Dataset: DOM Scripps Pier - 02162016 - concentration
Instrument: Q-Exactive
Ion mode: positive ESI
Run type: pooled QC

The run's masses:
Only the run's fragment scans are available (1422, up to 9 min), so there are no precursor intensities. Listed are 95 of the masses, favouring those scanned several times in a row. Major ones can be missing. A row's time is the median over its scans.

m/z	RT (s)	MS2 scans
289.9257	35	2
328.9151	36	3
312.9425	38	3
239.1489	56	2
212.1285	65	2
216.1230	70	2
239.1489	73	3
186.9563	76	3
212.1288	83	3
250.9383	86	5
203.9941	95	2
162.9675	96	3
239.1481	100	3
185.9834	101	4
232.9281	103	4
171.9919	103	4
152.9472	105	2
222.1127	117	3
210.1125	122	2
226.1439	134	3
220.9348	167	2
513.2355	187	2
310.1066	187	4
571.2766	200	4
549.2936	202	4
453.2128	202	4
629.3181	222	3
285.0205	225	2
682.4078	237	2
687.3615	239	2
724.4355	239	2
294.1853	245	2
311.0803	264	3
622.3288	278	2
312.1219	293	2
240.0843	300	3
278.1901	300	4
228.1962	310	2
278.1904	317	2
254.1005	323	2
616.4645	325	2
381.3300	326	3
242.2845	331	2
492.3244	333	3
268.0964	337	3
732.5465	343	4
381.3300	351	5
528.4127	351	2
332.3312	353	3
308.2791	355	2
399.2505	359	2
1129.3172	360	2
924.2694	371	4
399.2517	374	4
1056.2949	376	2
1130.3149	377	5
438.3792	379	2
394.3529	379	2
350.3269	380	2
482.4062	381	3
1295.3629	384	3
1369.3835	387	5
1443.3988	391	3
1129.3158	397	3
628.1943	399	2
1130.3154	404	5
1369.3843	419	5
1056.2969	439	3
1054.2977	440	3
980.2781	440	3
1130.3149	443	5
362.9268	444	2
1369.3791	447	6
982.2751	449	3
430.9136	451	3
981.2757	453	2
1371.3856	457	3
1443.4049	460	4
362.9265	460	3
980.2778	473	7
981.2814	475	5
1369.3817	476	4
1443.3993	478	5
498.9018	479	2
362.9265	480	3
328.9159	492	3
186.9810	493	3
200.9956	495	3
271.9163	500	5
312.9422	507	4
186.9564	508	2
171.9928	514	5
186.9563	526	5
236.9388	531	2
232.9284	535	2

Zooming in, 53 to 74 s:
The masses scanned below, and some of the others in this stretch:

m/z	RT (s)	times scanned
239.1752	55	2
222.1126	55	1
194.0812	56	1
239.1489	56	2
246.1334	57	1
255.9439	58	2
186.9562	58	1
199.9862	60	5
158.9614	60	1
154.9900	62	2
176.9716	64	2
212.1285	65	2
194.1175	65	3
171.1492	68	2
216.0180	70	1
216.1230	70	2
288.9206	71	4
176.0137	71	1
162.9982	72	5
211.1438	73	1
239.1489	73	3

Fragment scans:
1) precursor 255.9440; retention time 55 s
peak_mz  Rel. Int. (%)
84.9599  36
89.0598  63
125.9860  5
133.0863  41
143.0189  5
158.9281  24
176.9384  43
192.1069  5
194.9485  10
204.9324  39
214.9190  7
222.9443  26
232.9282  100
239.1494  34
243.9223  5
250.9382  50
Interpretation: Likely inorganic or metal-containing ion.

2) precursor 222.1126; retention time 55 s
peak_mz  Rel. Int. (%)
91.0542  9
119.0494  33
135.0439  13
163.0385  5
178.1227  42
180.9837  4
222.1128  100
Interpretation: The ion is C12H16NO3+.
Peak assignments: 222.1128 = C12H16NO3+ (precursor); 178.1227 = C11H16NO+; 163.0385 = C9H7O3+; 135.0439 = C8H7O2+; 119.0494 = C8H7O+; 91.0542 = C7H7+

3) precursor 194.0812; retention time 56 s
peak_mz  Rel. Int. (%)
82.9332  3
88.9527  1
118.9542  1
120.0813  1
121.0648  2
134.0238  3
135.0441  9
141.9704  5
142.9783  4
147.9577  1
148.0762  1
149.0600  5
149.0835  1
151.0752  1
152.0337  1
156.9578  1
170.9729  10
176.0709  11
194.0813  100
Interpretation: C10H12NO3+; most likely C10H11NO3 as [M+H]+. No structure assigned.
Peak assignments: 194.0813 = C10H12NO3+ (precursor); 176.0709 = C10H10NO2+; 152.0337 = C7H6NO3+; 151.0752 = C9H11O2+; 149.0600 = C9H9O2+; 148.0762 = C9H10NO+; 135.0441 = C8H7O2+; 134.0238 = C7H4NO2+; 121.0648 = C8H9O+; 120.0813 = C8H10N+

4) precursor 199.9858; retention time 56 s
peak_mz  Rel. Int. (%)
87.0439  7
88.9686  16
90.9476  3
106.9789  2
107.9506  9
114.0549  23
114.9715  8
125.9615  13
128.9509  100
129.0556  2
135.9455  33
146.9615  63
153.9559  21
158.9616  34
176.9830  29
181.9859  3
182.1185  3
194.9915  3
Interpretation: Likely inorganic or metal-containing ion.

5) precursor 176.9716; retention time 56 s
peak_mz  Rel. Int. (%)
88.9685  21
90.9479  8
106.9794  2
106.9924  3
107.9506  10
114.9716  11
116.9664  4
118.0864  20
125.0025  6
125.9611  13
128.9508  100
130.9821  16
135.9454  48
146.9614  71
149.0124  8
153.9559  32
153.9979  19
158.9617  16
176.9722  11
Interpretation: Likely inorganic or metal-containing ion.

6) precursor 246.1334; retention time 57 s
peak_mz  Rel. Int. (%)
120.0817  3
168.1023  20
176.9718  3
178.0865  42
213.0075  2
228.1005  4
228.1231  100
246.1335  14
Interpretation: C11H20NO5+; most likely C11H19NO5 as [M+H]+. No structure assigned.
Peak assignments: 246.1335 = C11H20NO5+ (precursor); 228.1231 = C11H18NO4+; 178.0865 = C10H12NO2+; 168.1023 = C9H14NO2+

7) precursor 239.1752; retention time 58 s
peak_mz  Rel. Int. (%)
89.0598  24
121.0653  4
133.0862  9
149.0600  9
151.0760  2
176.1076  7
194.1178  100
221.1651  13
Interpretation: C13H23N2O2+; most likely C13H22N2O2 as [M+H]+. No structure assigned.
Structure candidates for C13H22N2O2 [M+H]+, most likely first: CN(C)Cc1cc(CO)cc(CN(C)C)c1O (in silico) (0.08); 2,6-bis[(dimethylamino)methyl]-4-methoxyphenol, COc1cc(CN(C)C)c(O)c(CN(C)C)c1 (0.06); CN(C)Cc1cc(CO)c(O)c(CN(C)C)c1 (in silico) (0.05); none of these (0.81)
Peak assignments: 221.1651 = C13H21N2O+; 194.1178 = C11H16NO2+; 176.1076 = C11H14NO+

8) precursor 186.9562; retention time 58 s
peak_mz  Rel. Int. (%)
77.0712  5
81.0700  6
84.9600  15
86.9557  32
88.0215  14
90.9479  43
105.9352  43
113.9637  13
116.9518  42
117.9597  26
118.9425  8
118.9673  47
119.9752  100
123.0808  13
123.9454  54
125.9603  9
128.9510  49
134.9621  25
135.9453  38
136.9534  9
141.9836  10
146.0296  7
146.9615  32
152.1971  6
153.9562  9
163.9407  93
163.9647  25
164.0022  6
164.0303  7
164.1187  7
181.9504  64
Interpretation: Likely inorganic or metal-containing ion.

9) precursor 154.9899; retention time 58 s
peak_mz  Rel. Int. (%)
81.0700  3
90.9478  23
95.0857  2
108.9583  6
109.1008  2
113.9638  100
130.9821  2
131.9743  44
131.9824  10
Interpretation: Likely inorganic or metal-containing ion.

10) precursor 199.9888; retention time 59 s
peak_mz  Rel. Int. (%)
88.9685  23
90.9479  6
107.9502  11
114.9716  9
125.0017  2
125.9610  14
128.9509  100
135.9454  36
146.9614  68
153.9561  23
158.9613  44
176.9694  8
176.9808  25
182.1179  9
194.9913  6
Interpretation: Likely inorganic or metal-containing ion.

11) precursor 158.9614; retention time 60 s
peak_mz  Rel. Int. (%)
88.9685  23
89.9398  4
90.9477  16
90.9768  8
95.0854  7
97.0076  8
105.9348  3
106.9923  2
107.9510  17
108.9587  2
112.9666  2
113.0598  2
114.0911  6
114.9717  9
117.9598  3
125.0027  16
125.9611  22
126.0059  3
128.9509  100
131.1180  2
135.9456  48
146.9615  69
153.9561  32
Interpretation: Likely salt cluster ion.

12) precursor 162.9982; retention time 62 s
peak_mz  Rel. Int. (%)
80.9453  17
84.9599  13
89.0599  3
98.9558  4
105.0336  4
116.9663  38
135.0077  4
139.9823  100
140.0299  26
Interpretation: Likely inorganic or metal-containing ion.

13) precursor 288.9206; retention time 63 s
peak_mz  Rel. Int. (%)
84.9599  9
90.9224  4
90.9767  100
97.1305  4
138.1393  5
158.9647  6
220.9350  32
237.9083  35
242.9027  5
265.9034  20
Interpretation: Likely inorganic or metal-containing ion.

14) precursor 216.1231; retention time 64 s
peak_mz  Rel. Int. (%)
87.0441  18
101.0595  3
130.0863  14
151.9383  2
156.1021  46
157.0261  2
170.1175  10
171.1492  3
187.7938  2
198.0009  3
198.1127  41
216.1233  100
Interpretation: C10H18NO4+; most likely C10H17NO4 as [M+H]+. No structure assigned.
Peak assignments: 216.1233 = C10H18NO4+ (precursor); 198.1127 = C10H16NO3+; 170.1175 = C9H16NO2+; 156.1021 = C8H14NO2+; 130.0863 = C6H12NO2+; 101.0595 = C5H9O2+; 87.0441 = C4H7O2+

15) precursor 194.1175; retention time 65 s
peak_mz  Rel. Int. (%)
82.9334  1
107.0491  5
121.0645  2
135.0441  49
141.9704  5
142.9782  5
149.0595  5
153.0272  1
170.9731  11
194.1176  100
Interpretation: The ion is C11H16NO2+.
Peak assignments: 194.1176 = C11H16NO2+ (precursor); 149.0595 = C9H9O2+; 135.0441 = C8H7O2+; 121.0645 = C8H9O+; 107.0491 = C7H7O+

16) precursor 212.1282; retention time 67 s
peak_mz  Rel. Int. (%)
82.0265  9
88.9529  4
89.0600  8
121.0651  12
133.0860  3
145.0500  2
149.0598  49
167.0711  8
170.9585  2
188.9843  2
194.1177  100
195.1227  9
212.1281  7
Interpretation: C11H18NO3+; most likely C11H17NO3 as [M+H]+. No structure assigned.
Peak assignments: 212.1281 = C11H18NO3+ (precursor); 194.1177 = C11H16NO2+; 167.0711 = C9H11O3+; 149.0598 = C9H9O2+; 121.0651 = C8H9O+

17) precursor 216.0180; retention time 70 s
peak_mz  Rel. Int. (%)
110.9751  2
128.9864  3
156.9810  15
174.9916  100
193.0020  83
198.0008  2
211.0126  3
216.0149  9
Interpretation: Likely metal adduct ion.

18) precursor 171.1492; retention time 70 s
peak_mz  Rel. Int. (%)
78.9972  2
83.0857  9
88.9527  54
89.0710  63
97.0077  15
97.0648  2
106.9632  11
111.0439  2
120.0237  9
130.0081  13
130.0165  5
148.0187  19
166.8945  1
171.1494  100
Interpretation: The ion is C9H19N2O+. A better scan would help confirm this.

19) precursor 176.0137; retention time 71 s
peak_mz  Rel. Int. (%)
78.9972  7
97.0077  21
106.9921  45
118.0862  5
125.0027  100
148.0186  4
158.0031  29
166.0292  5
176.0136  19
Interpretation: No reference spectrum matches. Formula: undetermined. Mass differences fit H2O to 158.0031.

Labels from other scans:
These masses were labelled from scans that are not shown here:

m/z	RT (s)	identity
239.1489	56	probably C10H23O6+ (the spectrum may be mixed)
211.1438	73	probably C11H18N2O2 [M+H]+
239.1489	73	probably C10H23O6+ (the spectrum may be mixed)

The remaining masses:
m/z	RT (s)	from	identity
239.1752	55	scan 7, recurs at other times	probably C13H22N2O2 [M+H]+ (perhaps background, or a peak's tail)
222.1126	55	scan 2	C12H16NO3+
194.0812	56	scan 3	probably C10H11NO3 [M+H]+
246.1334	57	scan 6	probably C11H19NO5 [M+H]+
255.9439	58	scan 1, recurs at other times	probably an inorganic or metal-containing ion (perhaps background, or a peak's tail)
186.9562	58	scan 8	probably an inorganic or metal-containing ion
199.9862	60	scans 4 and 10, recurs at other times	probably an inorganic or metal-containing ion (perhaps background, or a peak's tail)
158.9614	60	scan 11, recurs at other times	probably a salt cluster ion (perhaps background, or a peak's tail)
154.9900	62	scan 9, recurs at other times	probably an inorganic or metal-containing ion (perhaps background, or a peak's tail)
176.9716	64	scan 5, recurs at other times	probably an inorganic or metal-containing ion (perhaps background, or a peak's tail)
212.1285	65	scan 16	probably C11H17NO3 [M+H]+
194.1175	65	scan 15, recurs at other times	C11H16NO2+ (perhaps background, or a peak's tail)
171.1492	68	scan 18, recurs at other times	probably C9H19N2O+ (perhaps background, or a peak's tail)
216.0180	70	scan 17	probably a metal adduct ion
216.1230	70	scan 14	probably C10H17NO4 [M+H]+
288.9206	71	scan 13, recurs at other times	probably an inorganic or metal-containing ion (perhaps background, or a peak's tail)
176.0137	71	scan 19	unlabelled
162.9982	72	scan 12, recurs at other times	probably an inorganic or metal-containing ion (perhaps background, or a peak's tail)